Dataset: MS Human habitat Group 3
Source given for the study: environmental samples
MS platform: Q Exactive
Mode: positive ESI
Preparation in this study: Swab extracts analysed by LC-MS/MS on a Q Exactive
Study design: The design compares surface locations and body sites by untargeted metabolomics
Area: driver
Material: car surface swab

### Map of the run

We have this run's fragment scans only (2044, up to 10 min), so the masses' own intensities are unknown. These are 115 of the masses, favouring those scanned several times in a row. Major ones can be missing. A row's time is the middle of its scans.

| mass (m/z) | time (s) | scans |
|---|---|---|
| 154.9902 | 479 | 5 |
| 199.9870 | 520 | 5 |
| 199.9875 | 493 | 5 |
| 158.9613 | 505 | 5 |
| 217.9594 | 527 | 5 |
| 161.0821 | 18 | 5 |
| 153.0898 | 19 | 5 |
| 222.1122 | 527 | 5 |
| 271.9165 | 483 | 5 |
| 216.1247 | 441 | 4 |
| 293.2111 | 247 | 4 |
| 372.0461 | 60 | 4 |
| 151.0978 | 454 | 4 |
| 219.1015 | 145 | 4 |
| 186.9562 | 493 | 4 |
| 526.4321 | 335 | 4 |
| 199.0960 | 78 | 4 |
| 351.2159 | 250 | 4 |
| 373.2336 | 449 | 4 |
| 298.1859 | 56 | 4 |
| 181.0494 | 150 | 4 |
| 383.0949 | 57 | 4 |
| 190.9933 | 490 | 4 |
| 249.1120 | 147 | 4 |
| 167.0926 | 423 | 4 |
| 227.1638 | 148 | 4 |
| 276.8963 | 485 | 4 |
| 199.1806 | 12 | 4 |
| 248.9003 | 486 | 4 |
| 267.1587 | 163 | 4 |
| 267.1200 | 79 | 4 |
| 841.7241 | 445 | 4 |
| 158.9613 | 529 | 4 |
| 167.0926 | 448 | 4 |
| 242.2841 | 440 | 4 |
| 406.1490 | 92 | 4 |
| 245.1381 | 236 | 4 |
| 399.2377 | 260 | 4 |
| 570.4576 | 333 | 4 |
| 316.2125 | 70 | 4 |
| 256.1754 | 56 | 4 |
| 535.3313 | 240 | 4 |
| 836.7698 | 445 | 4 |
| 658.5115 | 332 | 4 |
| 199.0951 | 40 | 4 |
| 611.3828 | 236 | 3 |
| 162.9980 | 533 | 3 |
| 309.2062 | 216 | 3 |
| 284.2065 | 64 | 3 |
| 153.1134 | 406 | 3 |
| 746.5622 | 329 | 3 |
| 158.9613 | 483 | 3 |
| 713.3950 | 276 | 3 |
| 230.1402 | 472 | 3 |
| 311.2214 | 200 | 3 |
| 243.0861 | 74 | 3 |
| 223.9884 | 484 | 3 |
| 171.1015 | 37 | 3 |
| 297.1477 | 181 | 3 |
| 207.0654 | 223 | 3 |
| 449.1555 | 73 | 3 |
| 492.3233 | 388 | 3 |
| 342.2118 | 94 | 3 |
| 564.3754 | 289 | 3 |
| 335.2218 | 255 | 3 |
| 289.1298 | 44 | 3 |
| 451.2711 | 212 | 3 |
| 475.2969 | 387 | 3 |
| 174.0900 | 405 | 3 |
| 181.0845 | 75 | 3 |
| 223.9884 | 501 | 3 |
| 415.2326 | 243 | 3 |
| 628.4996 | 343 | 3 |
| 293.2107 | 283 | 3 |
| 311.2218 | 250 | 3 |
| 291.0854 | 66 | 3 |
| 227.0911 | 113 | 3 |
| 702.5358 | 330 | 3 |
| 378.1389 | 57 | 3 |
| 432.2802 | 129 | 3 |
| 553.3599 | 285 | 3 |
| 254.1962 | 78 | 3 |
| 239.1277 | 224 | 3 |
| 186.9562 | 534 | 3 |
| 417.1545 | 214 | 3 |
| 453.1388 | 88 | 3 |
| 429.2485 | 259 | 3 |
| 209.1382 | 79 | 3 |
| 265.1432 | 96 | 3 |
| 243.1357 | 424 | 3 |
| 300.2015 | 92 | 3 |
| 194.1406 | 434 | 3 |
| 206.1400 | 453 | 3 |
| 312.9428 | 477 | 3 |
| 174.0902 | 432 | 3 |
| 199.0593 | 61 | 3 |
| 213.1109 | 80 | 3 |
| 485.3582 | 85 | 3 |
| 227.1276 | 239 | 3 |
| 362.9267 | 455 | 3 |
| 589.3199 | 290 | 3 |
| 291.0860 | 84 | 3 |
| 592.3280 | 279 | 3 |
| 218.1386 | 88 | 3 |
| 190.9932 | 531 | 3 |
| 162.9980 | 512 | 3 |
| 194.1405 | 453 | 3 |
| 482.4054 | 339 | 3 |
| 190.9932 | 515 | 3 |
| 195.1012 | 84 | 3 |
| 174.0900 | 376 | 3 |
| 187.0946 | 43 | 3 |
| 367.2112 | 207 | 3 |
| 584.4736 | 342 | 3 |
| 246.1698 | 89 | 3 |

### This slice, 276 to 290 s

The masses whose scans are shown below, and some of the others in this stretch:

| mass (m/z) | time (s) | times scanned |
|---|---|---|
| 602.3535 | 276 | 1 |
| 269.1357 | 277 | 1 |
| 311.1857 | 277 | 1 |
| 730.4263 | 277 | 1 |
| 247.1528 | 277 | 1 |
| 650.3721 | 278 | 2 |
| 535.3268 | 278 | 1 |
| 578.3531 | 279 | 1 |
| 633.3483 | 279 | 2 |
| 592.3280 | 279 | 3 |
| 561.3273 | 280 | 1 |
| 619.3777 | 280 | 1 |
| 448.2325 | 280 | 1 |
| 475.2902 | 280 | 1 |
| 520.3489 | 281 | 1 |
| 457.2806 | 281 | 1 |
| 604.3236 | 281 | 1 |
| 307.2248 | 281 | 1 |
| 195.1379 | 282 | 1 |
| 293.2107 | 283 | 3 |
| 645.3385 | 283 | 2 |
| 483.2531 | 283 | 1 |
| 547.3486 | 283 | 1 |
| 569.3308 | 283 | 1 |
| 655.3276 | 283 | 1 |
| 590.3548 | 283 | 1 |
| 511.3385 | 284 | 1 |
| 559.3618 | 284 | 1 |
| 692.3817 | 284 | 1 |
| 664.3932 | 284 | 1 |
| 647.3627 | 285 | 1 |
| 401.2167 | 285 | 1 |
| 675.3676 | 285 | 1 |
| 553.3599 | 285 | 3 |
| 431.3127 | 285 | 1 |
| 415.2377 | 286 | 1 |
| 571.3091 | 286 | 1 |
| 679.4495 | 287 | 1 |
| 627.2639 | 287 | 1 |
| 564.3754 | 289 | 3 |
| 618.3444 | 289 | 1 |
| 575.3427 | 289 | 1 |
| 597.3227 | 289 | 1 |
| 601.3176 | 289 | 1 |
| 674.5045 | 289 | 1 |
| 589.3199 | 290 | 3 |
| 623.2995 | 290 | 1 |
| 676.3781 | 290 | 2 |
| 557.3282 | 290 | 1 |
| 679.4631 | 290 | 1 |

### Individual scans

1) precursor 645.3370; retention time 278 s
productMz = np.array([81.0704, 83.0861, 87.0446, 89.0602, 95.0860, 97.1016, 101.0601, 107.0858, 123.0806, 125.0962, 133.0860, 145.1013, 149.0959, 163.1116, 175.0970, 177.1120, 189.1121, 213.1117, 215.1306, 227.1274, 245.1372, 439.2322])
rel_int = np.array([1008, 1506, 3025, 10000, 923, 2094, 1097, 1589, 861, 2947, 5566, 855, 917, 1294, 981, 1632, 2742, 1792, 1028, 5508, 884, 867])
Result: Formula candidates: C34H49N2O10+ 0.09. By mass alone: 145.1013 C11H13+, 123.0806 C8H11O+, 107.0858 C8H11+, 101.0601 C5H9O2+, 97.1016 C7H13+, 95.0860 C7H11+, 89.0602 C4H9O2+, 87.0446 C4H7O2+, 83.0861 C6H11+, 81.0704 C6H9+. Commonly read as 89.0602 (polyethylene glycol unit), though other structures fit.

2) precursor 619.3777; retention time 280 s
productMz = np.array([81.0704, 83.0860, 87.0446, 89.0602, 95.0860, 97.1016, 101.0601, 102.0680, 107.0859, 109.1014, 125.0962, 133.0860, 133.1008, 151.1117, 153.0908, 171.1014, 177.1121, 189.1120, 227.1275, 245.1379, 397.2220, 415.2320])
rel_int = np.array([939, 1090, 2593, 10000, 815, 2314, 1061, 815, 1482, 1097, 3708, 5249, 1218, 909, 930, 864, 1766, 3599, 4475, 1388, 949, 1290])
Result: Ion formula probably C30H55N2O11+. This ion alone may not settle the call. Estimated probability 0.62.
Assigned peaks:
- 415.2320 C21H35O8+
- 397.2220 C21H33O7+
- 245.1379 C12H21O5+
- 227.1275 C12H19O4+
- 189.1120 C9H17O4+
- 177.1121 C8H17O4+
- 171.1014 C9H15O3+
- 153.0908 C9H13O2+
- 151.1117 C10H15O+
- 125.0962 C8H13O+
- 109.1014 C8H13+
- 107.0859 C8H11+
- 101.0601 C5H9O2+
- 97.1016 C7H13+
- 95.0860 C7H11+
- 89.0602 C4H9O2+
- 87.0446 C4H7O2+
- 83.0860 C6H11+
- 81.0704 C6H9+

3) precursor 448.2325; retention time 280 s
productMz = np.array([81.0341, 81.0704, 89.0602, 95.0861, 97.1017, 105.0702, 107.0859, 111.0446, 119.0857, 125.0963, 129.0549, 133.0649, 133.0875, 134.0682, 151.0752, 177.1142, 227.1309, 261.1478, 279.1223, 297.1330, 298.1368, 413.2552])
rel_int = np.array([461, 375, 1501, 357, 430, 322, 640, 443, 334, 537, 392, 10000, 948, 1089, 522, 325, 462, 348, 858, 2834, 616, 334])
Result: Ion C24H34NO7+, likely [M+NH4]+ of C24H30O7; structure open. A better scan would help confirm this. Estimated probability 0.73.
Assigned peaks:
- 297.1330 C15H21O6+
- 279.1223 C15H19O5+
- 151.0752 C9H11O2+
- 133.0649 C9H9O+
- 125.0963 C8H13O+
- 111.0446 C6H7O2+
- 107.0859 C8H11+
- 97.1017 C7H13+
- 81.0341 C5H5O+

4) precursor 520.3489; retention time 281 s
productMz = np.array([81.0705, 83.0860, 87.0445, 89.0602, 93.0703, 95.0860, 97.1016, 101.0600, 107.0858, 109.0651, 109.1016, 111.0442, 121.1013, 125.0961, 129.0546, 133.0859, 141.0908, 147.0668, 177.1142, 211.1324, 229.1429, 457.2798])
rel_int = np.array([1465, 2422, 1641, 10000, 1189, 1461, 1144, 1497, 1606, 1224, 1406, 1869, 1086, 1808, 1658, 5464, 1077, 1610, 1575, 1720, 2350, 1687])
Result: Formula candidates: C26H50NO9+ 0.40. By mass alone: 121.1013 C9H13+, 111.0442 C6H7O2+, 109.1016 C8H13+, 109.0651 C7H9O+, 107.0858 C8H11+, 101.0600 C5H9O2+, 97.1016 C7H13+, 95.0860 C7H11+, 93.0703 C7H9+, 89.0602 C4H9O2+, 87.0445 C4H7O2+, 83.0860 C6H11+, 81.0705 C6H9+. Commonly read as 89.0602 (polyethylene glycol unit), though other structures fit.

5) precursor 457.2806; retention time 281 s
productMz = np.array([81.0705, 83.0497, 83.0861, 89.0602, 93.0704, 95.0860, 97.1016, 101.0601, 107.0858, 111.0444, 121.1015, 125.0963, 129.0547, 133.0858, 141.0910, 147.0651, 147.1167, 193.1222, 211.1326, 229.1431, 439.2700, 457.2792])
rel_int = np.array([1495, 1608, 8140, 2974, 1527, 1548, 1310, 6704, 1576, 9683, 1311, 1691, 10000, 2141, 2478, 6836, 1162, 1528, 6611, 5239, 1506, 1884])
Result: Ion formula probably C24H41O8+. A better scan would help confirm this. Estimated probability 0.61.
Assigned peaks:
- 457.2792 C24H41O8+ precursor
- 439.2700 C24H39O7+ (H2O lost)
- 229.1431 C12H21O4+
- 211.1326 C12H19O3+
- 193.1222 C12H17O2+
- 147.1167 C11H15+
- 147.0651 C6H11O4+
- 141.0910 C8H13O2+
- 129.0547 C6H9O3+
- 125.0963 C8H13O+
- 121.1015 C9H13+
- 111.0444 C6H7O2+
- 107.0858 C8H11+
- 101.0601 C5H9O2+
- 97.1016 C7H13+
- 95.0860 C7H11+
- 93.0704 C7H9+
- 89.0602 C4H9O2+
- 83.0861 C6H11+
- 83.0497 C5H7O+
- 81.0705 C6H9+

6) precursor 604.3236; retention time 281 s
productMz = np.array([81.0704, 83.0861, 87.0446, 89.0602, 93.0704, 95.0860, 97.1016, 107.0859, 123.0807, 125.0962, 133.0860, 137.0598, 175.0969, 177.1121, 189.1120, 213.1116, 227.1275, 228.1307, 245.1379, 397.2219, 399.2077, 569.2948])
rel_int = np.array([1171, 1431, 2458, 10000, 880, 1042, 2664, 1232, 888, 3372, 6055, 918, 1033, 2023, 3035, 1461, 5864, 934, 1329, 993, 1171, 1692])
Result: By mass alone: 123.0807 C8H11O+, 107.0859 C8H11+, 97.1016 C7H13+, 95.0860 C7H11+, 93.0704 C7H9+, 89.0602 C4H9O2+, 87.0446 C4H7O2+, 83.0861 C6H11+, 81.0704 C6H9+. Commonly read as 89.0602 (polyethylene glycol unit), though other structures fit.

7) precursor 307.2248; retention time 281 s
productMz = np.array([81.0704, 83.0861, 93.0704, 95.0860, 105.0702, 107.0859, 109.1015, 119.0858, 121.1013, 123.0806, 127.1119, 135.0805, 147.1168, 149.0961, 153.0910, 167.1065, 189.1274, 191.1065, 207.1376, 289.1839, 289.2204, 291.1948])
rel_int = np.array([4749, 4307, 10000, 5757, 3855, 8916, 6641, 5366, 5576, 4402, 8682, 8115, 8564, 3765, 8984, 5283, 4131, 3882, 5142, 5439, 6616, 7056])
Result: Ion formula probably C19H31O3+. A better scan would help confirm this. Estimated probability 0.70.
Assigned peaks:
- 291.1948 C18H27O3+ (CH4 lost)
- 207.1376 C13H19O2+
- 191.1065 C12H15O2+
- 189.1274 C13H17O+
- 167.1065 C10H15O2+
- 153.0910 C9H13O2+
- 149.0961 C10H13O+
- 147.1168 C11H15+
- 135.0805 C9H11O+
- 127.1119 C8H15O+
- 123.0806 C8H11O+
- 121.1013 C9H13+
- 119.0858 C9H11+
- 109.1015 C8H13+
- 107.0859 C8H11+
- 105.0702 C8H9+
- 95.0860 C7H11+
- 93.0704 C7H9+
- 83.0861 C6H11+
- 81.0704 C6H9+

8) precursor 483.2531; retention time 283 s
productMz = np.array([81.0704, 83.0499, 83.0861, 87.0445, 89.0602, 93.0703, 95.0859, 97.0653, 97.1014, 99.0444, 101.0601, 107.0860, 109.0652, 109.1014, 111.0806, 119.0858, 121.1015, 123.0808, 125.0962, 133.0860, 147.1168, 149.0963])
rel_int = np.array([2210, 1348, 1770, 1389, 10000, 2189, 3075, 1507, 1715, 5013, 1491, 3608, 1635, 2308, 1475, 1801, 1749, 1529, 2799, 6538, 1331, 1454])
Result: By mass alone: 149.0963 C10H13O+, 147.1168 C11H15+, 123.0808 C8H11O+, 121.1015 C9H13+, 119.0858 C9H11+, 111.0806 C7H11O+, 109.1014 C8H13+, 109.0652 C7H9O+, 107.0860 C8H11+, 101.0601 C5H9O2+, 99.0444 C5H7O2+, 97.1014 C7H13+, 97.0653 C6H9O+, 95.0859 C7H11+, 93.0703 C7H9+, 89.0602 C4H9O2+, 87.0445 C4H7O2+, 83.0861 C6H11+, 83.0499 C5H7O+, 81.0704 C6H9+. Commonly read as 89.0602 (polyethylene glycol unit), though other structures fit.

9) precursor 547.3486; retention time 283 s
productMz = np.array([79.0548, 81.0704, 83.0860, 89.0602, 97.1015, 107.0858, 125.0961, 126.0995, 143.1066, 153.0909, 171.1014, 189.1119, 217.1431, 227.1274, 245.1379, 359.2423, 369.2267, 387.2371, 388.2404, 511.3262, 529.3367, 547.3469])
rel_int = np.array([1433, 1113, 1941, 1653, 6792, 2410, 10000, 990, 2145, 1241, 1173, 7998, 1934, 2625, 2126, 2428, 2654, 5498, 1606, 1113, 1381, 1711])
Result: Ion C28H51O10+, likely [M+H]+ of C28H50O10; structure open. Estimated probability 0.85.
Assigned peaks:
- 547.3469 C28H51O10+ precursor
- 529.3367 C28H49O9+ (H2O lost)
- 511.3262 C28H47O8+ (2 H2O lost)
- 387.2371 C20H35O7+
- 369.2267 C20H33O6+
- 359.2423 C19H35O6+
- 245.1379 C12H21O5+
- 227.1274 C12H19O4+
- 217.1431 C11H21O4+
- 189.1119 C9H17O4+
- 171.1014 C9H15O3+
- 153.0909 C9H13O2+
- 143.1066 C8H15O2+
- 125.0961 C8H13O+
- 107.0858 C8H11+
- 97.1015 C7H13+
- 89.0602 C4H9O2+
- 83.0860 C6H11+
- 81.0704 C6H9+
- 79.0548 C6H7+

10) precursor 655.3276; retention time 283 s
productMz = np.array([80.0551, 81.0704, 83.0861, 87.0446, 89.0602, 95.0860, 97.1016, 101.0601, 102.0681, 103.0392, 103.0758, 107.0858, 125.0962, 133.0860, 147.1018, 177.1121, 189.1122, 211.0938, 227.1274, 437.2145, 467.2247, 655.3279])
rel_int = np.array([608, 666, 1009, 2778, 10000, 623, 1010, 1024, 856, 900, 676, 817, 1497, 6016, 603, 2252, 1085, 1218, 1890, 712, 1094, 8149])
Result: Formula candidates: C28H51N2O15+ 0.62. Under C28H51N2O15+: fragments: 467.2247 C19H35N2O11+, 437.2145 C18H33N2O10+, 227.1274 C12H19O4+, 211.0938 C6H15N2O6+, 189.1122 C9H17O4+, 177.1121 C8H17O4+, 147.1018 C7H15O3+, 125.0962 C8H13O+, 107.0858 C8H11+, 103.0758 C5H11O2+, 103.0392 C4H7O3+, 101.0601 C5H9O2+, 97.1016 C7H13+, 95.0860 C7H11+, 89.0602 C4H9O2+, 87.0446 C4H7O2+, 83.0861 C6H11+, 81.0704 C6H9+.

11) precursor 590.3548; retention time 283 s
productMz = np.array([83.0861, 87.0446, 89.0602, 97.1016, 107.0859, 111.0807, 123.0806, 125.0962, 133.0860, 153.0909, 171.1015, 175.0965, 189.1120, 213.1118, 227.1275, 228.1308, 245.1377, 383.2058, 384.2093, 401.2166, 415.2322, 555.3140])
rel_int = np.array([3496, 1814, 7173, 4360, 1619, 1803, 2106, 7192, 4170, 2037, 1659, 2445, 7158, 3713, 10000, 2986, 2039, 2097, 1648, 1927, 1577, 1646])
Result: Ion formula probably C29H52NO11+. This spectrum alone may not be enough to confirm it. Estimated probability 0.61.
Assigned peaks:
- 555.3140 C29H47O10+ (H2O + NH3 lost)
- 415.2322 C21H35O8+
- 401.2166 C20H33O8+
- 383.2058 C20H31O7+
- 245.1377 C12H21O5+
- 227.1275 C12H19O4+
- 213.1118 C11H17O4+
- 189.1120 C9H17O4+
- 175.0965 C8H15O4+
- 171.1015 C9H15O3+
- 153.0909 C9H13O2+
- 125.0962 C8H13O+
- 123.0806 C8H11O+
- 111.0807 C7H11O+
- 107.0859 C8H11+
- 97.1016 C7H13+
- 89.0602 C4H9O2+
- 87.0446 C4H7O2+
- 83.0861 C6H11+

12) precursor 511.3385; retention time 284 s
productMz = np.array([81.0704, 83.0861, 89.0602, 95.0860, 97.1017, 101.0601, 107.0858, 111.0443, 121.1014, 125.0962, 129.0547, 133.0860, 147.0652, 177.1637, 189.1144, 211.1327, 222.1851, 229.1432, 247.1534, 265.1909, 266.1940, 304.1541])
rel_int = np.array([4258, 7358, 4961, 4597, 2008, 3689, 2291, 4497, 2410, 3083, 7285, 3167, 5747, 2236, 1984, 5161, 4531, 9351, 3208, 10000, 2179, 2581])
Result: Formula candidates: C27H47N2O7+ 0.23. By mass alone: 125.0962 C8H13O+, 121.1014 C9H13+, 111.0443 C6H7O2+, 107.0858 C8H11+, 101.0601 C5H9O2+, 97.1017 C7H13+, 95.0860 C7H11+, 89.0602 C4H9O2+, 83.0861 C6H11+, 81.0704 C6H9+. Commonly read as 89.0602 (polyethylene glycol unit), though other structures fit.

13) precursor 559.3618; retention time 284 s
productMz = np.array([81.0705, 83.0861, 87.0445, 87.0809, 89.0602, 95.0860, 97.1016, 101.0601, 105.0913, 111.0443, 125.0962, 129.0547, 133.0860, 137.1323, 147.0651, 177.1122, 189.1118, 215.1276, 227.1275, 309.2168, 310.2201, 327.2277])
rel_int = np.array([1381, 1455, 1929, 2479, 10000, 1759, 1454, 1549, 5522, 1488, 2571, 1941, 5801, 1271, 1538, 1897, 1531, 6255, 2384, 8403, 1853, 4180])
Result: By mass alone: 137.1323 C10H17+, 111.0443 C6H7O2+, 105.0913 C5H13O2+, 101.0601 C5H9O2+, 97.1016 C7H13+, 95.0860 C7H11+, 89.0602 C4H9O2+, 87.0809 C5H11O+, 87.0445 C4H7O2+, 83.0861 C6H11+, 81.0705 C6H9+. Commonly read as 89.0602 (polyethylene glycol unit), though other structures fit.

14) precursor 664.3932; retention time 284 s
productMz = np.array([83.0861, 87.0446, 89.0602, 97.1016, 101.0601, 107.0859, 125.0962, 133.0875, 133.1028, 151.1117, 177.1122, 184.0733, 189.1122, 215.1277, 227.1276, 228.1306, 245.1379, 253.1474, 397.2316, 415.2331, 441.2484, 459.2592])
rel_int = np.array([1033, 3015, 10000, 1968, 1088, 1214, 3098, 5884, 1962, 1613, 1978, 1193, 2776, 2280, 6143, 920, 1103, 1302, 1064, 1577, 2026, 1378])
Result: Ion C32H58NO13+, likely [M+NH4]+ of C32H54O13; structure open. A better scan would help confirm this. Estimated probability 0.74.
Assigned peaks:
- 459.2592 C23H39O9+
- 441.2484 C23H37O8+
- 415.2331 C21H35O8+
- 253.1474 C17H19NO+•
- 245.1379 C12H21O5+
- 227.1276 C12H19O4+
- 215.1277 C11H19O4+
- 189.1122 C9H17O4+
- 177.1122 C8H17O4+
- 151.1117 C10H15O+
- 125.0962 C8H13O+
- 107.0859 C8H11+
- 101.0601 C5H9O2+
- 97.1016 C7H13+
- 89.0602 C4H9O2+
- 87.0446 C4H7O2+
- 83.0861 C6H11+

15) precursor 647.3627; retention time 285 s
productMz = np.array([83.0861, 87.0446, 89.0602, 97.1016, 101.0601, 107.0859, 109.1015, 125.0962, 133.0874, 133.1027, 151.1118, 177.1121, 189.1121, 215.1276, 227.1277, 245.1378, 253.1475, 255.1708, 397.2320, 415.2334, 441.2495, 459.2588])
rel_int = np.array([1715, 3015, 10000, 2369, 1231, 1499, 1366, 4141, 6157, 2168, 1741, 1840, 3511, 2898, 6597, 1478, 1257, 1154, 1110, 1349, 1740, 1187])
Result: Ion formula probably C32H55O13+. This ion alone may not settle the call. Estimated probability 0.65.
Assigned peaks:
- 459.2588 C23H39O9+
- 441.2495 C23H37O8+
- 415.2334 C21H35O8+
- 245.1378 C12H21O5+
- 227.1277 C12H19O4+
- 215.1276 C11H19O4+
- 189.1121 C9H17O4+
- 177.1121 C8H17O4+
- 151.1118 C10H15O+
- 125.0962 C8H13O+
- 109.1015 C8H13+
- 107.0859 C8H11+
- 101.0601 C5H9O2+
- 97.1016 C7H13+
- 89.0602 C4H9O2+
- 87.0446 C4H7O2+
- 83.0861 C6H11+

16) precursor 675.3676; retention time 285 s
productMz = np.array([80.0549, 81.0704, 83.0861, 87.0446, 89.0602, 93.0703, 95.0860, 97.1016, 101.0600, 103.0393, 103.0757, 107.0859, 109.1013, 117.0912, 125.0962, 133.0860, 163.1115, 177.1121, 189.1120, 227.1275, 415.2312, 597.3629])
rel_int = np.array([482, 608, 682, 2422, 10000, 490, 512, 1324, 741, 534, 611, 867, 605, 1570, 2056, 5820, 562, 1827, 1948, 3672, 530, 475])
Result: By mass alone: 117.0912 C6H13O2+, 109.1013 C8H13+, 107.0859 C8H11+, 103.0757 C5H11O2+, 103.0393 C4H7O3+, 101.0600 C5H9O2+, 97.1016 C7H13+, 95.0860 C7H11+, 89.0602 C4H9O2+, 87.0446 C4H7O2+, 83.0861 C6H11+, 81.0704 C6H9+. Commonly read as 89.0602 (polyethylene glycol unit), though other structures fit.

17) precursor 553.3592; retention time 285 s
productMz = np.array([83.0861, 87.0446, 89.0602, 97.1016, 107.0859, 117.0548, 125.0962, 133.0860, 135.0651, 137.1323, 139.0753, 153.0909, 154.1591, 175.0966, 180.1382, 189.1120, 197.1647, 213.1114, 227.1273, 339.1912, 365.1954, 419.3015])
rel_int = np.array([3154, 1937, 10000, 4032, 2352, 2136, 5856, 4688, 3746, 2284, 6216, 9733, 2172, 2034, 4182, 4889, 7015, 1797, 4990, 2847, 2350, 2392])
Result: Formula candidates: C28H49N4O7+ 0.15. By mass alone: 154.1591 C10H20N+, 137.1323 C10H17+, 117.0548 C5H9O3+, 107.0859 C8H11+, 97.1016 C7H13+, 89.0602 C4H9O2+, 87.0446 C4H7O2+, 83.0861 C6H11+. Commonly read as 89.0602 (polyethylene glycol unit), though other structures fit.

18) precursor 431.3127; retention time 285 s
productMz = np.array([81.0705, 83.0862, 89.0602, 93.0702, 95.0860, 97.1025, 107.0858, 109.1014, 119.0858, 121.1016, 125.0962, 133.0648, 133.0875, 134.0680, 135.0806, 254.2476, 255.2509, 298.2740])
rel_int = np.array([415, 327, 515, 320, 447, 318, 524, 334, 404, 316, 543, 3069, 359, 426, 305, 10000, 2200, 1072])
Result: By mass alone: 107.0858 C8H11+, 89.0602 C4H9O2+.

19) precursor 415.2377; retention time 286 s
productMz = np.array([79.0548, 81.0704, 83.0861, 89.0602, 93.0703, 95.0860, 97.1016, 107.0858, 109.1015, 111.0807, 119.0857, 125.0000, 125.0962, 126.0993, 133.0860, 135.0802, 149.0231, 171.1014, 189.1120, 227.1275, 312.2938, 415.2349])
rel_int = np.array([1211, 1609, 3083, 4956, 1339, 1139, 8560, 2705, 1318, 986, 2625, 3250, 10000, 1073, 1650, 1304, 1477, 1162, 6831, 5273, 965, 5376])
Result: By mass alone: 119.0857 C9H11+, 111.0807 C7H11O+, 109.1015 C8H13+, 107.0858 C8H11+, 97.1016 C7H13+, 95.0860 C7H11+, 93.0703 C7H9+, 89.0602 C4H9O2+, 83.0861 C6H11+, 81.0704 C6H9+, 79.0548 C6H7+. Commonly read as 89.0602 (polyethylene glycol unit), though other structures fit.

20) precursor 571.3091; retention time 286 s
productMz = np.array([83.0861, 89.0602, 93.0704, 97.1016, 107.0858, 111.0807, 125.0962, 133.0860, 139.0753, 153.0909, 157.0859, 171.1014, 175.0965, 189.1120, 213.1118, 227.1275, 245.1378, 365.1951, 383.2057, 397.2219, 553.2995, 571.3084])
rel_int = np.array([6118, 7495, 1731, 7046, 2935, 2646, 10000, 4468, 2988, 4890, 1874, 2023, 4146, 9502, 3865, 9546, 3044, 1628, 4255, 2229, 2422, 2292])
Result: Formula candidates: C29H47O11+ 0.58; C27H48NaO11+ 0.15. Top candidate: [M+H]+ of C29H46O11. Under C29H47O11+: fragment formulas: 553.2995 C29H45O10+, 397.2219 C21H33O7+, 383.2057 C20H31O7+, 365.1951 C20H29O6+, 245.1378 C12H21O5+, 227.1275 C12H19O4+, 213.1118 C11H17O4+, 189.1120 C9H17O4+, 175.0965 C8H15O4+, 171.1014 C9H15O3+, 157.0859 C8H13O3+, 153.0909 C9H13O2+, 139.0753 C8H11O2+, 125.0962 C8H13O+, 111.0807 C7H11O+, 107.0858 C8H11+, 97.1016 C7H13+, 93.0704 C7H9+, 89.0602 C4H9O2+, 83.0861 C6H11+. Losses from the precursor: H2O to 553.2995.

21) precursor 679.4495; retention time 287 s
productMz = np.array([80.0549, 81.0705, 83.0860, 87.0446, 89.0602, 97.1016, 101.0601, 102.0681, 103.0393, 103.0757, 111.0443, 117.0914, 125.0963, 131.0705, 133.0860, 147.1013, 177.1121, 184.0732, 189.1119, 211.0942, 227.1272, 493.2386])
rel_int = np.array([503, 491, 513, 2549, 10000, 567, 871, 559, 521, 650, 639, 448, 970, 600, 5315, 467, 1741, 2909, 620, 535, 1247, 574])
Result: By mass alone: 131.0705 C6H11O3+, 125.0963 C8H13O+, 111.0443 C6H7O2+, 103.0757 C5H11O2+, 103.0393 C4H7O3+, 101.0601 C5H9O2+, 97.1016 C7H13+, 89.0602 C4H9O2+, 87.0446 C4H7O2+, 83.0860 C6H11+. Commonly read as 89.0602 (polyethylene glycol unit), though other structures fit.

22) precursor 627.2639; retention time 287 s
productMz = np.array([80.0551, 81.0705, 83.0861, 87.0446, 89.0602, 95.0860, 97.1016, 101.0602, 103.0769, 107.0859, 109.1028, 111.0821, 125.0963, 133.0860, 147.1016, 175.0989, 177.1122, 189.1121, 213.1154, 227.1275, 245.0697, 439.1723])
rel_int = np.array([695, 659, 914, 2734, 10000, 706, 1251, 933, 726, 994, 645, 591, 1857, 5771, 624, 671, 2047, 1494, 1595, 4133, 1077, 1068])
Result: By mass alone: 125.0963 C8H13O+, 107.0859 C8H11+, 101.0602 C5H9O2+, 97.1016 C7H13+, 95.0860 C7H11+, 89.0602 C4H9O2+, 87.0446 C4H7O2+, 83.0861 C6H11+, 81.0705 C6H9+. Commonly read as 89.0602 (polyethylene glycol unit), though other structures fit.

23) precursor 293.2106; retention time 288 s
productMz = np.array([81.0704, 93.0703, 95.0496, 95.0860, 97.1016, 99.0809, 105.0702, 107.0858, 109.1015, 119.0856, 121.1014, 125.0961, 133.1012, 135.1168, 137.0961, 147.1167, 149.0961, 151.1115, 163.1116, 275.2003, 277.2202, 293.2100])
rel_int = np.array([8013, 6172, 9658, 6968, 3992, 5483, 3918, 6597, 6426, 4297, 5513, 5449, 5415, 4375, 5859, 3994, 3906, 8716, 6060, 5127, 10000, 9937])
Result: Ion formula C18H29O3+; adduct and structure open. Estimated probability 1.00. Likely class: Fatty Acyls.
Assigned peaks:
- 293.2100 C18H29O3+ precursor
- 275.2003 C18H27O2+ (H2O lost)
- 163.1116 C11H15O+
- 151.1115 C10H15O+
- 149.0961 C10H13O+
- 147.1167 C11H15+
- 137.0961 C9H13O+
- 135.1168 C10H15+
- 125.0961 C8H13O+
- 121.1014 C9H13+
- 119.0856 C9H11+
- 109.1015 C8H13+
- 107.0858 C8H11+
- 105.0702 C8H9+
- 99.0809 C6H11O+
- 97.1016 C7H13+
- 95.0860 C7H11+
- 95.0496 C6H7O+
- 93.0703 C7H9+
- 81.0704 C6H9+

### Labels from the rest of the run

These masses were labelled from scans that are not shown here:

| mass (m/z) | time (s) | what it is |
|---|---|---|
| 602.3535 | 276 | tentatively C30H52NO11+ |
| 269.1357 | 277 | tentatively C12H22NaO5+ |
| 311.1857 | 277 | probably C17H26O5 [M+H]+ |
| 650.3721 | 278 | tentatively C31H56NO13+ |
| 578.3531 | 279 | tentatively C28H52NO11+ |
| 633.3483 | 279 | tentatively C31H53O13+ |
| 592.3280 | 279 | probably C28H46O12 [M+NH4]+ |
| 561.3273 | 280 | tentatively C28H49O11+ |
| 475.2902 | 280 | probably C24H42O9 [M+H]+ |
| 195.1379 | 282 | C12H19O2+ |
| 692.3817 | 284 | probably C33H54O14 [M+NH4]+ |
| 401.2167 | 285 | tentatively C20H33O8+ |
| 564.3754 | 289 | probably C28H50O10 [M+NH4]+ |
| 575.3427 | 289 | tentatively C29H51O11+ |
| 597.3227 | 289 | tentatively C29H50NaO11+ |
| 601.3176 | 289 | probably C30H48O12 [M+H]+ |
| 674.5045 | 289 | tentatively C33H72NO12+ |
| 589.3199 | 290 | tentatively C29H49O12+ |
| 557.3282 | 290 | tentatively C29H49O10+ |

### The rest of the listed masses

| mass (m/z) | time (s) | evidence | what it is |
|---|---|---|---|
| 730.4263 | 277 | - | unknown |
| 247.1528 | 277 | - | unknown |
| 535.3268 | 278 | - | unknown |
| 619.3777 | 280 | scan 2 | tentatively C30H55N2O11+ |
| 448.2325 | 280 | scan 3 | probably C24H30O7 [M+NH4]+ |
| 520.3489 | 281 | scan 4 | unknown |
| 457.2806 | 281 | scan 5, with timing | probably [M+H-H2O]+ of the molecule that gives 475.2902 (C24H42O9) |
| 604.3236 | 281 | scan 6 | unknown |
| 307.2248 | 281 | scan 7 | tentatively C19H31O3+ |
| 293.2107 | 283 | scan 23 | C18H29O3+ |
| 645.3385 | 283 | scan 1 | unknown |
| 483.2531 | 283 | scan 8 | unknown |
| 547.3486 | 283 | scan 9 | probably C28H50O10 [M+H]+ |
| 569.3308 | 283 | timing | probably [M+Na]+ of the molecule that gives 547.3486 (C28H50O10) |
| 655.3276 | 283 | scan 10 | unknown |
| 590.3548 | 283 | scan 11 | tentatively C29H52NO11+ |
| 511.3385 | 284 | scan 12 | unknown |
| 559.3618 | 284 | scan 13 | unknown |
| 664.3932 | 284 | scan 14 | probably C32H54O13 [M+NH4]+ |
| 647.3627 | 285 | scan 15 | tentatively C32H55O13+ |
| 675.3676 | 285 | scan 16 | unknown |
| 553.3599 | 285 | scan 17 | unknown |
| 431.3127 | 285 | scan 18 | unknown |
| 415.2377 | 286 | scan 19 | unknown |
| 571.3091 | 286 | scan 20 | unknown |
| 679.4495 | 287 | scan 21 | unknown |
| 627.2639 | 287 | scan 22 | unknown |
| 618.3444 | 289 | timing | probably [M+NH4]+ of the molecule that gives 601.3176 (C30H48O12) |
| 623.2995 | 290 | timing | probably [M+Na]+ of the molecule that gives 601.3176 (C30H48O12) |
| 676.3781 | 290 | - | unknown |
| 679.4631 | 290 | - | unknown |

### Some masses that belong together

- At 280 s, 2 masses probably come from one molecule, C24H42O9: 475.2902 [M+H]+ and 457.2806 [M+H-H2O]+.
- At 283 s, 2 masses probably come from one molecule, C28H50O10: 547.3486 [M+H]+ and 569.3308 [M+Na]+.
- At 289 s, 3 masses probably come from one molecule, C30H48O12: 601.3176 [M+H]+, 623.2995 [M+Na]+ and 618.3444 [M+NH4]+.